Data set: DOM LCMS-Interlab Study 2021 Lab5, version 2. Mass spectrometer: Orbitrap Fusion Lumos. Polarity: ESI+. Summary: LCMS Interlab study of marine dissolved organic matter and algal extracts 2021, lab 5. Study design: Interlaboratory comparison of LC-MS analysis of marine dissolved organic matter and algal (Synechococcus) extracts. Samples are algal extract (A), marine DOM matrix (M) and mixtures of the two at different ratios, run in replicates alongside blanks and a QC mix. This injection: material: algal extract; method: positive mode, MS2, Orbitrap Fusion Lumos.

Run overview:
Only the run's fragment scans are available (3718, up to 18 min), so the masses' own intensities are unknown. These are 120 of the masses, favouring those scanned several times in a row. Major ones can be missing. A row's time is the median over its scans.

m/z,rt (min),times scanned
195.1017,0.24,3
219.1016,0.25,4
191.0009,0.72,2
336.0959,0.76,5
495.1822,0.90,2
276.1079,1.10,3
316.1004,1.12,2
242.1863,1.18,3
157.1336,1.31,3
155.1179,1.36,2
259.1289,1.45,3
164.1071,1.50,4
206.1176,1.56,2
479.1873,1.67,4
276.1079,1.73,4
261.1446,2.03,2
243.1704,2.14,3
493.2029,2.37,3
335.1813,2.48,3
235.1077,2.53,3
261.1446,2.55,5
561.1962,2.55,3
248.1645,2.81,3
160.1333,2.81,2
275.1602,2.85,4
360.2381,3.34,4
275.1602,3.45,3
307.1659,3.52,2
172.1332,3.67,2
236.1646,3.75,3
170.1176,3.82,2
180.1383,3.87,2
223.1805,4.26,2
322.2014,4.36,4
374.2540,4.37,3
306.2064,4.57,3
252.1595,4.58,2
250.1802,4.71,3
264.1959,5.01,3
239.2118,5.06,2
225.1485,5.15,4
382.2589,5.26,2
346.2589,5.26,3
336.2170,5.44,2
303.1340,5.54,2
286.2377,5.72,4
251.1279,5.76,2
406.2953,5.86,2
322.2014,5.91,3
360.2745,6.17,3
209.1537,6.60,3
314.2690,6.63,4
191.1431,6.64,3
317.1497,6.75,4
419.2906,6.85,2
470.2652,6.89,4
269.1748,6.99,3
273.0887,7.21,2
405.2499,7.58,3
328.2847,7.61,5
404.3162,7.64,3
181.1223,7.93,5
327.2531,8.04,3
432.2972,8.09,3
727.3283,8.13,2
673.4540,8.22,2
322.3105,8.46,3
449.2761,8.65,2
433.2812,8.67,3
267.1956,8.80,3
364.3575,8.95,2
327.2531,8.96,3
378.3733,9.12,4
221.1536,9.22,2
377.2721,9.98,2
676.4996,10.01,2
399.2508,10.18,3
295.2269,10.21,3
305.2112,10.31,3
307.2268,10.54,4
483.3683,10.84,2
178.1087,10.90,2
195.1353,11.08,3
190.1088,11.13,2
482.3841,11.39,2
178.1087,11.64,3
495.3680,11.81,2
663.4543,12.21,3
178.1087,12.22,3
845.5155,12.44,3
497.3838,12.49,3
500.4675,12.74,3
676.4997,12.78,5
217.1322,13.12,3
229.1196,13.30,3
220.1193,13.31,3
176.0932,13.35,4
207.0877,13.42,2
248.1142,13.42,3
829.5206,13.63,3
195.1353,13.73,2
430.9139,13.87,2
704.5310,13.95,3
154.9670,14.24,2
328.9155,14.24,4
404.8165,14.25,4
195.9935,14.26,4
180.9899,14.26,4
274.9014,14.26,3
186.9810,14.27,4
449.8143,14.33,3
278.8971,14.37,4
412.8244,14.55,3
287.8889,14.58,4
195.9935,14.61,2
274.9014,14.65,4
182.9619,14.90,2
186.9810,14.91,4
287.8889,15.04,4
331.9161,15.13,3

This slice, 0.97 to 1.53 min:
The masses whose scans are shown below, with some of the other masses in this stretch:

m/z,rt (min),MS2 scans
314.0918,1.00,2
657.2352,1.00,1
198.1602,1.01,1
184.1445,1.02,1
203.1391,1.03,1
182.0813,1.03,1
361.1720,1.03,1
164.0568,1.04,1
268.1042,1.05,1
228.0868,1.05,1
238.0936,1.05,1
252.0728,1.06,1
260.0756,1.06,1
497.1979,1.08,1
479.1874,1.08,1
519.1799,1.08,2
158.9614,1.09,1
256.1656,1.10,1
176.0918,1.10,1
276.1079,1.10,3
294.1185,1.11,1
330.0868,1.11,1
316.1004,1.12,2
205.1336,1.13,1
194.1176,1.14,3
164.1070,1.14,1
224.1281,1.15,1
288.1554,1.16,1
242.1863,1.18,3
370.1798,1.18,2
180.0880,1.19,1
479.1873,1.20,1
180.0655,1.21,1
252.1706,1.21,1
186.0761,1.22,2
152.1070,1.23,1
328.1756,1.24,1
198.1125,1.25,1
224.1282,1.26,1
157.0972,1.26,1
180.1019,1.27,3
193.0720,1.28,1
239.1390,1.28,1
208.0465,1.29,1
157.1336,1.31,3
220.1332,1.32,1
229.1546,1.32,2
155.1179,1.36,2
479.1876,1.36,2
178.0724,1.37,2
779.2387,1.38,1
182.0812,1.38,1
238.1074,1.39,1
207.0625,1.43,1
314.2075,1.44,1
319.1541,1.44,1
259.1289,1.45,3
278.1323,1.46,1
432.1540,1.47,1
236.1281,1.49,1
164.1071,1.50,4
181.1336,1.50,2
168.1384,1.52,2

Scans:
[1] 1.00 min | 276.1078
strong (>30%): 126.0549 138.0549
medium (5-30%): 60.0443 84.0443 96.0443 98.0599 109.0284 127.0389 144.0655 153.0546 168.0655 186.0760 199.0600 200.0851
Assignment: Ion formula C11H18NO7+; adduct and structure open. (p = 1.00). Class: Organooxygen compounds.
Peak assignments: 60.0443 C2H6NO+; 84.0443 C4H6NO+ (C7H12O6 lost); 96.0443 C5H6NO+ (C6H12O6 lost); 98.0599 C5H8NO+ (C6H10O6 lost); 109.0284 C6H5O2+ (C5H13NO5 lost); 126.0549 C6H8NO2+ (C5H10O5 lost); 127.0389 C6H7O3+ (C5H11NO4 lost); 138.0549 C7H8NO2+ (C4H10O5 lost); 144.0655 C6H10NO3+ (C5H8O4 lost); 153.0546 C8H9O3+ (C3H9NO4 lost); 168.0655 C8H10NO3+ (C3H8O4 lost); 186.0760 C8H12NO4+ (C3H6O3 lost); 199.0600 C9H11O5+ (C2H7NO2 lost)

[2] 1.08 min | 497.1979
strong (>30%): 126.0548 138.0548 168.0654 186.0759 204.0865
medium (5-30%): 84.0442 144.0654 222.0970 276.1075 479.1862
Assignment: [M+H]+, C19H32N2O13, CC(=O)NC1C(OC2C(CO)OC(O)C(NC(C)=O)C2OC(C)C(=O)O)OC(CO)C(O)C1O, (NAG)(NAM)-None [level 2]. Class: Organic oxygen compounds / Organooxygen compounds.
Peak assignments: 84.0442 C4H6NO+; 126.0548 C6H8NO2+; 138.0548 C7H8NO2+; 144.0654 C6H10NO3+; 168.0654 C8H10NO3+; 186.0759 C8H12NO4+; 204.0865 C8H14NO5+ HexNAc oxonium; 276.1075 C11H18NO7+ from *C1C(CO)OC(O)C(NC(C)=O)C1OC(C)C(=O)O

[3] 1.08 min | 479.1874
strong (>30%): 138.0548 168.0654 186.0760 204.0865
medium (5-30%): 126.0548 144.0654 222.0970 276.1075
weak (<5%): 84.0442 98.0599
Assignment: Elutes with scan 2, and the two masses fit one molecule, C19H32N2O13, as [M+H]+ there and [M+H-H2O]+ here. Likely (NAG)(NAM)-None, CC(=O)NC1C(OC2C(CO)OC(O)C(NC(C)=O)C2OC(C)C(=O)O)OC(CO)C(O)C1O or a close isomer (C19H32N2O13, [M+H-H2O]+). (p = 0.82). Class: Organooxygen compounds.
Peak assignments: 98.0599 C5H8NO+; 126.0548 C6H8NO2+; 138.0548 C7H8NO2+; 144.0654 C6H10NO3+; 168.0654 C8H10NO3+; 186.0760 C8H12NO4+; 204.0865 C8H14NO5+; 222.0970 C8H16NO6+; 276.1075 C11H18NO7+
Chance of each structure: (NAG)(NAM)-None, CC(=O)NC1C(OC2C(CO)OC(O)C(NC(C)=O)C2OC(C)C(=O)O)OC(CO)C(O)C1O as [M+H-H2O]+: 48%; (NAG)(anNAM)-None, CC(=O)NC1C(OC2C3COC(O3)C(NC(C)=O)C2OC(C)C(=O)O)OC(CO)C(O)C1O as [M+H]+: 7%; beta-MurNAc-(1->4)-GlcpNAc, CC(=O)NC1C(O)OC(CO)C(OC2OC(CO)C(O)C(OC(C)C(=O)O)C2NC(C)=O)C1O as [M+H-H2O]+: 7%; CC(=O)NC1C(OC(=O)C(C)OC2C(O)C(CO)OC(O)C2NC(C)=O)OC(CO)C(O)C1O as [M+H-H2O]+: 3%; none of these: 35%

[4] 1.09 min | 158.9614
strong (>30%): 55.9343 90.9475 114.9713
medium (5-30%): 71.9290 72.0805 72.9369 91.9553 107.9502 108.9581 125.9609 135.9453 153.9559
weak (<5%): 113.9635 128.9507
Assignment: Reads as salt cluster ion. (p = 0.80)

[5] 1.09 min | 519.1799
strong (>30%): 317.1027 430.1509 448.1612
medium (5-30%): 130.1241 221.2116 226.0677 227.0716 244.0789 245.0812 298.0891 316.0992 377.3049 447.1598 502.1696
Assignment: Elutes with scan 2, and the two masses fit one molecule, C19H32N2O13, as [M+H]+ there and [M+Na]+ here. That would make the ion C19H32N2NaO13+.

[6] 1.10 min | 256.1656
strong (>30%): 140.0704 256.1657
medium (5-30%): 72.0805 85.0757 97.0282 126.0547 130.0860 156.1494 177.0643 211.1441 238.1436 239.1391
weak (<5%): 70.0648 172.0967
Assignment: Tentative composition C12H22N3O3+. (p = 0.79).
Peak assignments: 70.0648 C4H8N+ (C8H14N2O3 lost); 72.0805 C4H10N+ (C8H12N2O3 lost); 85.0757 C4H9N2+ (C8H13NO3 lost); 97.0282 C5H5O2+ (C7H17N3O lost); 126.0547 C6H8NO2+ (C6H14N2O lost); 130.0860 C6H12NO2+ (C6H10N2O lost); 140.0704 C7H10NO2+ (C5H12N2O lost); 156.1494 C8H18N3+ (C4H4O3 lost); 172.0967 C8H14NO3+ (C4H8N2 lost); 211.1441 C11H19N2O2+ (CH3NO lost); 239.1391 C12H19N2O3+ (NH3 lost); 256.1657 C12H22N3O3+ (precursor)

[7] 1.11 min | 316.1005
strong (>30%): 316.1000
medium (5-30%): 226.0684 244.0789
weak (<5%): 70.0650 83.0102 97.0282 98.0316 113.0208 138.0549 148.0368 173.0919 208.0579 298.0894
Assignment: Neutral formula C11H19NO8 ([M+Na]+); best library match N-Acetylmuramic Acid, SMILES CC(O)=NC1C(O)OC(CO)C(O)C1OC(C)C(=O)O. Class: Organic oxygen compounds / Organooxygen compounds.
Peak assignments: 83.0102 C2H4NaO2+; 113.0208 C3H6NaO3+; 138.0549 C7H8NO2+; 148.0368 C6H7NNaO2+ (C5H12O6 lost); 208.0579 C8H11NNaO4+ (C3H8O4 lost); 226.0684 C8H13NNaO5+ (C3H6O3 lost); 244.0789 C8H15NNaO6+ (C3H4O2 lost); 298.0894 C11H17NNaO7+ (H2O lost); 316.1000 C11H19NNaO8+ (precursor)

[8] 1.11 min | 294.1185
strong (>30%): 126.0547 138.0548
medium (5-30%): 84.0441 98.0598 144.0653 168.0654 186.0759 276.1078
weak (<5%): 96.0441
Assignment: Elutes with scan 7, and the two masses fit one molecule, C11H19NO8, as [M+Na]+ there and [M+H]+ here. [M+H]+, C11H19NO8, CC(O)=NC1C(O)OC(CO)C(O)C1OC(C)C(=O)O, N-Acetylmuramic Acid [level 2] Regioisomers cannot be ruled out by MS2. Belongs to Organic oxygen compounds > Organooxygen compounds.
Peak assignments: 84.0441 C4H6NO+; 96.0441 C5H6NO+ (C6H14O7 lost); 98.0598 C5H8NO+ (C6H12O7 lost); 126.0547 C6H8NO2+ (C5H12O6 lost); 138.0548 C7H8NO2+; 144.0653 C6H10NO3+ (C5H10O5 lost); 168.0654 C8H10NO3+; 186.0759 C8H12NO4+ (C3H8O4 lost); 276.1078 C11H18NO7+ (H2O lost)

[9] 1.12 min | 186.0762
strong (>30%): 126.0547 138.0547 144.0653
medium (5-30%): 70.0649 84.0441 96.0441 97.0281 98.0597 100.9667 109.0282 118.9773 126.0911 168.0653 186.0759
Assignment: Ion formula C8H12NO4+; adduct and structure open. (p = 1.00).
Peak assignments: 70.0649 C4H8N+ (C4H4O4 lost); 84.0441 C4H6NO+ (C4H6O3 lost); 96.0441 C5H6NO+ (C3H6O3 lost); 97.0281 C5H5O2+ (C3H7NO2 lost); 98.0597 C5H8NO+ (C3H4O3 lost); 109.0282 C6H5O2+ (C2H7NO2 lost); 126.0547 C6H8NO2+ (C2H4O2 lost); 138.0547 C7H8NO2+ (CH4O2 lost); 144.0653 C6H10NO3+ (C2H2O lost); 168.0653 C8H10NO3+ (H2O lost); 186.0759 C8H12NO4+ (precursor)

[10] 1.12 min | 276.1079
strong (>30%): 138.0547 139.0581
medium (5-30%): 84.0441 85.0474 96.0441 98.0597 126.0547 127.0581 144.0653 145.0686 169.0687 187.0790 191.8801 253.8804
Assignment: Ion formula C11H18NO7+; adduct and structure open. Much of the strong signal is not assigned to this ion.

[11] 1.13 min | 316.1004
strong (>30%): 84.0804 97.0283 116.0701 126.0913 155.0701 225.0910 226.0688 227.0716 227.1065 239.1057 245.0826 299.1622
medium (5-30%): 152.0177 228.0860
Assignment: Ion formula C11H19NNaO8+; adduct and structure open. (p = 0.98). Class: Organooxygen compounds. A better scan would help confirm this.
Peak assignments: 84.0804 C5H10N+; 97.0283 C5H5O2+; 116.0701 C5H10NO2+; 126.0913 C7H12NO+ (C4H7NaO7 lost); 152.0177 C3H6NO6+ (C8H13NaO2 lost); 155.0701 C8H11O3+ (C3H8NNaO5 lost); 226.0688 C8H13NNaO5+ (C3H6O3 lost); 228.0860 C10H14NO5+

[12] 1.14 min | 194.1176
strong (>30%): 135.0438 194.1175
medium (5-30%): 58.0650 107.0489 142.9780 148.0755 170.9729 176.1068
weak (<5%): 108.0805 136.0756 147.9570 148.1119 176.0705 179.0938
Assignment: Ion formula C11H16NO2+; adduct and structure open. (p = 0.99).
Peak assignments: 58.0650 C3H8N+ (C8H8O2 lost); 107.0489 C7H7O+ (C4H9NO lost); 108.0805 C7H10N+ (C4H6O2 lost); 135.0438 C8H7O2+ (C3H9N lost); 136.0756 C8H10NO+ (C3H6O lost); 148.0755 C9H10NO+ (C2H6O lost); 148.1119 C10H14N+ (CH2O2 lost); 176.1068 C11H14NO+ (H2O lost); 194.1175 C11H16NO2+ (precursor)
Chance of each structure for C11H16NO2 [M]+: (4-carboxyphenyl)methyl-trimethylazanium, C[N+](C)(C)Cc1ccc(C(=O)O)cc1: 19%; none of these: 81%

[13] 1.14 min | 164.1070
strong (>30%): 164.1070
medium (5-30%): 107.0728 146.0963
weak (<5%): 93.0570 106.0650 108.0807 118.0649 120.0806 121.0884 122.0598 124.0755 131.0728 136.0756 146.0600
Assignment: Likely formula C10H13NO ([M+H]+, ion C10H14NO+). (p = 0.78).
Peak assignments: 106.0650 C7H8N+ (C3H6O lost); 107.0728 C7H9N+•; 108.0807 C7H10N+ (C3H4O lost); 118.0649 C8H8N+ (C2H6O lost); 120.0806 C8H10N+ (C2H4O lost); 121.0884 C8H11N+•; 122.0598 C7H8NO+ (C3H6 lost); 124.0755 C7H10NO+ (C3H4 lost); 131.0728 C9H9N+•; 136.0756 C8H10NO+ (C2H4 lost); 146.0963 C10H12N+ (H2O lost); 164.1070 C10H14NO+ (precursor)

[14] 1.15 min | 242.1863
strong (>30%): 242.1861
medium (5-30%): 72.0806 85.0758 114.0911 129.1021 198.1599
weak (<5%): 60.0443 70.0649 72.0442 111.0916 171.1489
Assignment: Ranked ion formulas (unconfirmed): C12H24N3O2+, score 0.87. If C12H24N3O2+: fragment formulas: 198.1599 C10H20N3O+, 171.1489 C9H19N2O+, 129.1021 C6H13N2O+, 114.0911 C6H12NO+, 111.0916 C6H11N2+, 85.0758 C4H9N2+, 72.0806 C4H10N+, 72.0442 C3H6NO+. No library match.

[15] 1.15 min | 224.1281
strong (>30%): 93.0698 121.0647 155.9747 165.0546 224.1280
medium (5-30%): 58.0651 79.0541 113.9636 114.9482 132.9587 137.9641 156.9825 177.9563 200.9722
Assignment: Tentative composition C12H18NO3+. (p = 0.82).
Peak assignments: 58.0651 C3H8N+ (C9H10O3 lost); 79.0541 C6H7+ (C6H11NO3 lost); 93.0698 C7H9+ (C5H9NO3 lost); 121.0647 C8H9O+ (C4H9NO2 lost); 165.0546 C9H9O3+ (C3H9N lost); 224.1280 C12H18NO3+ (precursor)

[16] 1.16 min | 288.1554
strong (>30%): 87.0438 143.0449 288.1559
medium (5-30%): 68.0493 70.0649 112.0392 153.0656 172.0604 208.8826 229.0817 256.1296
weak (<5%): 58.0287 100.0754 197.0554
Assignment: Precursor loses C3H9N to 229.0817. Small ions: 172.0604 C7H10NO4+, 153.0656 C7H9N2O2+, 143.0449 C5H7N2O3+, 112.0392 C5H6NO2+, 87.0438 C4H7O2+, 70.0649 C4H8N+, 68.0493 C4H6N+. Formula: undetermined. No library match.

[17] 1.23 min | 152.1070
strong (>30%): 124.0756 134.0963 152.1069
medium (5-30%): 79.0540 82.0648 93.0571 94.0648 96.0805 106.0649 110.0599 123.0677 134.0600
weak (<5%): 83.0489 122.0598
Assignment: Likely formula C9H13NO ([M+H]+, ion C9H14NO+). (p = 0.91).
Peak assignments: 79.0540 C6H7+ (C3H7NO lost); 82.0648 C5H8N+ (C4H6O lost); 83.0489 C5H7O+ (C4H7N lost); 94.0648 C6H8N+ (C3H6O lost); 96.0805 C6H10N+ (C3H4O lost); 106.0649 C7H8N+ (C2H6O lost); 110.0599 C6H8NO+ (C3H6 lost); 122.0598 C7H8NO+ (C2H6 lost); 123.0677 C7H9NO+•; 124.0756 C7H10NO+ (C2H4 lost); 134.0963 C9H12N+ (H2O lost); 152.1069 C9H14NO+ (precursor)

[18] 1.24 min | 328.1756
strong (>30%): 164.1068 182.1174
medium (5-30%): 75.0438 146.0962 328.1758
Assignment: Ion formula C16H26NO6+; adduct and structure open. (p = 0.97).
Peak assignments: 75.0438 C3H7O2+; 146.0962 C10H12N+ (C6H14O6 lost); 164.1068 C10H14NO+ (C6H12O5 lost); 182.1174 C10H16NO2+ (C6H10O4 lost); 328.1758 C16H26NO6+ (precursor)

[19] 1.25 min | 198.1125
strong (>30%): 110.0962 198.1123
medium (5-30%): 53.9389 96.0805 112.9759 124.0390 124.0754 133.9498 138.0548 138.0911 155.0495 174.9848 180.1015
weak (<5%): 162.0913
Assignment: Ion formula C10H16NO3+; adduct and structure open. (p = 1.00).
Peak assignments: 96.0805 C6H10N+ (C4H6O3 lost); 110.0962 C7H12N+ (C3H4O3 lost); 124.0390 C6H6NO2+ (C4H10O lost); 124.0754 C7H10NO+ (C3H6O2 lost); 138.0548 C7H8NO2+ (C3H8O lost); 138.0911 C8H12NO+ (C2H4O2 lost); 162.0913 C10H12NO+ (2 H2O lost); 180.1015 C10H14NO2+ (H2O lost); 198.1123 C10H16NO3+ (precursor)

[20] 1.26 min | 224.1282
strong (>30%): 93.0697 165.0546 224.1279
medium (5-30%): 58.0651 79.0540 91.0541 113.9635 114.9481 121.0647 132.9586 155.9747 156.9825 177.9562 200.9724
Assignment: Ion formula C12H18NO3+; adduct and structure open. (p = 1.00).
Peak assignments: 58.0651 C3H8N+ (C9H10O3 lost); 79.0540 C6H7+ (C6H11NO3 lost); 91.0541 C7H7+ (C5H11NO3 lost); 93.0697 C7H9+ (C5H9NO3 lost); 121.0647 C8H9O+ (C4H9NO2 lost); 165.0546 C9H9O3+ (C3H9N lost); 224.1279 C12H18NO3+ (precursor)

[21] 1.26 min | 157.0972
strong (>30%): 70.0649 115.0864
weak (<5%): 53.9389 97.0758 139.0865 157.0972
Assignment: Likely formula C7H12N2O2 ([M+H]+, ion C7H13N2O2+). (p = 0.84).
Peak assignments: 70.0649 C4H8N+ (C3H5NO2 lost); 97.0758 C5H9N2+ (C2H4O2 lost); 115.0864 C5H11N2O+ (C2H2O lost); 157.0972 C7H13N2O2+ (precursor)
Chance of each structure for C7H12N2O2 [M+H]+: CC(=O)NC1CCCNC1=O: 33%; none of these: 67%

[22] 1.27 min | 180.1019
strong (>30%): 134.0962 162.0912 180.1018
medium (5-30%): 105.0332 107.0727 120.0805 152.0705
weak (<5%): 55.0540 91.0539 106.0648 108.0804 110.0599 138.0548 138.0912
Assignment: Likely formula C10H13NO2 ([M+H]+, ion C10H14NO2+). (p = 0.89).
Peak assignments: 55.0540 C4H7+ (C6H7NO2 lost); 91.0539 C7H7+ (C3H7NO2 lost); 105.0332 C7H5O+ (C3H9NO lost); 106.0648 C7H8N+ (C3H6O2 lost); 108.0804 C7H10N+ (C3H4O2 lost); 110.0599 C6H8NO+ (C4H6O lost); 120.0805 C8H10N+ (C2H4O2 lost); 134.0962 C9H12N+ (CH2O2 lost); 138.0548 C7H8NO2+ (C3H6 lost); 138.0912 C8H12NO+ (C2H2O lost); 152.0705 C8H10NO2+ (C2H4 lost); 162.0912 C10H12NO+ (H2O lost); 180.1018 C10H14NO2+ (precursor)
Chance of each structure for C10H13NO2 [M+H]+: fusaric acid, CCCCc1ccc(C(=O)O)nc1: 14%; 2-ethyl-7-hydroxy-6,7-dihydro-5H-indolizin-3-one, CCC1=CC2=CC(O)CCN2C1=O: 5%; none of these: 81%

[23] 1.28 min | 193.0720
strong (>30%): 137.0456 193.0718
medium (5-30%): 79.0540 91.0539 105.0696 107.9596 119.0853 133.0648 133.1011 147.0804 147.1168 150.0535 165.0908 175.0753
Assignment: Small ions: 137.0456 C5H5N4O+, 119.0853 C9H11+, 91.0539 C7H7+. Often a marker: 91.0539 (benzyl or tropylium); isomers are possible. Formula: undetermined. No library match.

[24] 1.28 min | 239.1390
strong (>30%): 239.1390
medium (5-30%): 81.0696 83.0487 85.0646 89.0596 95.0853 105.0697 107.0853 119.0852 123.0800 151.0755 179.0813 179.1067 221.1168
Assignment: Tentative composition C12H19N2O3+. (p = 0.82).
Peak assignments: 81.0696 C6H9+ (C6H10N2O3 lost); 83.0487 C5H7O+ (C7H12N2O2 lost); 85.0646 C5H9O+ (C7H10N2O2 lost); 95.0853 C7H11+ (C5H8N2O3 lost); 105.0697 C8H9+ (C4H10N2O3 lost); 107.0853 C8H11+ (C4H8N2O3 lost); 119.0852 C9H11+ (C3H8N2O3 lost); 123.0800 C8H11O+ (C4H8N2O2 lost); 151.0755 C9H11O2+ (C3H8N2O lost); 179.0813 C9H11N2O2+ (C3H8O lost); 179.1067 C11H15O2+ (CH4N2O lost); 239.1390 C12H19N2O3+ (precursor)

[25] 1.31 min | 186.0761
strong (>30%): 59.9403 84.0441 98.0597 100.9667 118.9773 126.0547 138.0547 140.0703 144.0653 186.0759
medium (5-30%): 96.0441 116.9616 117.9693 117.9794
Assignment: Precursor loses C2H2O to 144.0653, CH2O2 to 140.0703, C2H4O2 to 126.0547. Small ions: 144.0653 C6H10NO3+, 140.0703 C7H10NO2+, 138.0547 C7H8NO2+, 126.0547 C6H8NO2+, 98.0597 C5H8NO+, 96.0441 C5H6NO+, 84.0441 C4H6NO+. Often a marker: 84.0441 (glutamate or glutamine fragment); isomers are possible. Formula: undetermined. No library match.

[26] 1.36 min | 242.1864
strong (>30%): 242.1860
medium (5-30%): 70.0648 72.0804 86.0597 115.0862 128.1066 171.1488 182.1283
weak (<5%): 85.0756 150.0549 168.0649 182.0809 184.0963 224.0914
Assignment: Tentative composition C12H24N3O2+. (p = 0.59). Class: Carboxylic acids and derivatives.
Peak assignments: 70.0648 C4H8N+ (C8H16N2O2 lost); 72.0804 C4H10N+ (C8H14N2O2 lost); 85.0756 C4H9N2+ (C8H15NO2 lost); 86.0597 C4H8NO+ (C8H16N2O lost); 115.0862 C5H11N2O+ (C7H13NO lost); 128.1066 C7H14NO+ (C5H10N2O lost); 171.1488 C9H19N2O+ (C3H5NO lost); 182.1283 C9H16N3O+ (C3H8O lost); 242.1860 C12H24N3O2+ (precursor)

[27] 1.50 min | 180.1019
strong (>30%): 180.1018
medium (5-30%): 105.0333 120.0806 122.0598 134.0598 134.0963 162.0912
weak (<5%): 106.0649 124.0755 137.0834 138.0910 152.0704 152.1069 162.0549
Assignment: Likely formula C10H13NO2 ([M+H]+, ion C10H14NO2+). (p = 0.77).
Peak assignments: 105.0333 C7H5O+ (C3H9NO lost); 106.0649 C7H8N+ (C3H6O2 lost); 120.0806 C8H10N+ (C2H4O2 lost); 122.0598 C7H8NO+ (C3H6O lost); 124.0755 C7H10NO+ (C3H4O lost); 134.0598 C8H8NO+ (C2H6O lost); 134.0963 C9H12N+ (CH2O2 lost); 137.0834 C8H11NO+•; 138.0910 C8H12NO+ (C2H2O lost); 152.0704 C8H10NO2+ (C2H4 lost); 152.1069 C9H14NO+ (CO lost); 162.0912 C10H12NO+ (H2O lost); 180.1018 C10H14NO2+ (precursor)

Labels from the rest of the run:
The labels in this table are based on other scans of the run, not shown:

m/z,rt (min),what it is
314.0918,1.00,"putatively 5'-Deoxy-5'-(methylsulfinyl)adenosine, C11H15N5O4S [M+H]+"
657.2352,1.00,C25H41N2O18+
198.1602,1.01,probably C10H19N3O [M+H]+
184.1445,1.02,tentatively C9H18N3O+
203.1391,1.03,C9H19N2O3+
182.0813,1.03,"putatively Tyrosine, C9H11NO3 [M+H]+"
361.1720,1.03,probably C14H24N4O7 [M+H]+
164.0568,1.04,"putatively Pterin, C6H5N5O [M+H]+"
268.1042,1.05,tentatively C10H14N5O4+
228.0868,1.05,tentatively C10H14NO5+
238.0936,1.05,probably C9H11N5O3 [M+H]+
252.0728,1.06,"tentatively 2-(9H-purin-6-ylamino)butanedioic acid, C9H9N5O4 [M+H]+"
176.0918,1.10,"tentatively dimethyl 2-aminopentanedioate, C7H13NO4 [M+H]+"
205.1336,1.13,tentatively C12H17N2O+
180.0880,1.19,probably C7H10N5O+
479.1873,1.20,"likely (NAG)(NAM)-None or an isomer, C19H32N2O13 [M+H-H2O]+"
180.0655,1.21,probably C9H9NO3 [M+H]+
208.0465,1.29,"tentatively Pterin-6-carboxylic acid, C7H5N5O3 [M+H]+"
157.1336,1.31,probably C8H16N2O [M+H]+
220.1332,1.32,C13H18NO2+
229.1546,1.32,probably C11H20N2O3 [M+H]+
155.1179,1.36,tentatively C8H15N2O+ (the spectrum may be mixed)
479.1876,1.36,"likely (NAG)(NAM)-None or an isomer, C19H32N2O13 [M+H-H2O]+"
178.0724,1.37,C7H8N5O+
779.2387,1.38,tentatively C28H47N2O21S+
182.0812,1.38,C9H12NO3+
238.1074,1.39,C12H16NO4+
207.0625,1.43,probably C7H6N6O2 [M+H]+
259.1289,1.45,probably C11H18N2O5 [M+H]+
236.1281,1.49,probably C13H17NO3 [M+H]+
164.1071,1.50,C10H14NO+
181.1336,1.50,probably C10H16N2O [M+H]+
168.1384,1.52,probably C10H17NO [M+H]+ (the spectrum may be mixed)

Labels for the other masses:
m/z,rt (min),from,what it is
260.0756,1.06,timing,probably [M+Na]+ of the molecule that gives 238.0936 (C9H11N5O3)
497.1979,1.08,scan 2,"putatively (NAG)(NAM)-None, C19H32N2O13 [M+H]+"
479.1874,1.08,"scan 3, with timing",probably [M+H-H2O]+ of the molecule that gives 497.1979 (putatively (NAG)(NAM)-None)
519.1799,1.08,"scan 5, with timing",probably [M+Na]+ of the molecule that gives 497.1979 (putatively (NAG)(NAM)-None)
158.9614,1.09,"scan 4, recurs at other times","probably a salt cluster ion (perhaps background, or a peak's tail)"
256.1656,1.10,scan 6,tentatively C12H22N3O3+
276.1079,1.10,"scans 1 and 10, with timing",probably [M+H-H2O]+ of the molecule that gives 294.1185 (putatively N-Acetylmuramic Acid)
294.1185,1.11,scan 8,"putatively N-Acetylmuramic Acid, C11H19NO8 [M+H]+"
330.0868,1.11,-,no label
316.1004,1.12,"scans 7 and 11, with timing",probably [M+Na]+ of the molecule that gives 294.1185 (putatively N-Acetylmuramic Acid)
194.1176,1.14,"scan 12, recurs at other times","C11H16NO2+ (perhaps background, or a peak's tail)"
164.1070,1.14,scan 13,probably C10H13NO [M+H]+
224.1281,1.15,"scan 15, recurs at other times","tentatively C12H18NO3+ (perhaps background, or a peak's tail)"
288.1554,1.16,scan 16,no label
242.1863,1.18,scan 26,tentatively C12H24N3O2+
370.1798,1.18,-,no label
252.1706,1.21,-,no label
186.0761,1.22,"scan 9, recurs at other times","C8H12NO4+ (perhaps background, or a peak's tail)"
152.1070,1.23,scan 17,probably C9H13NO [M+H]+
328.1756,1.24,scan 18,C16H26NO6+
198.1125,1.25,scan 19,C10H16NO3+
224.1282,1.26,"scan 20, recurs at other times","C12H18NO3+ (perhaps background, or a peak's tail)"
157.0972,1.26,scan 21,probably C7H12N2O2 [M+H]+
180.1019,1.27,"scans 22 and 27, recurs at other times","probably C10H13NO2 [M+H]+ (perhaps background, or a peak's tail)"
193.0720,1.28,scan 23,no label
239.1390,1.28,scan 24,tentatively C12H19N2O3+
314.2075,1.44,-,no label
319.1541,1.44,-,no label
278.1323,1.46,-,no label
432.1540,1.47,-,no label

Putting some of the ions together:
- At 1.05 min, 2 masses probably come from one molecule, C9H11N5O3: 238.0936 [M+H]+ and 260.0756 [M+Na]+.
- At 1.08 min, 3 masses probably come from one molecule, putatively (NAG)(NAM)-None (C19H32N2O13): 497.1979 [M+H]+, 519.1799 [M+Na]+ and 479.1874 [M+H-H2O]+.
- At 1.11 min, 3 masses probably come from one molecule, putatively N-Acetylmuramic Acid (C11H19NO8): 294.1185 [M+H]+, 316.1004 [M+Na]+ and 276.1079 [M+H-H2O]+.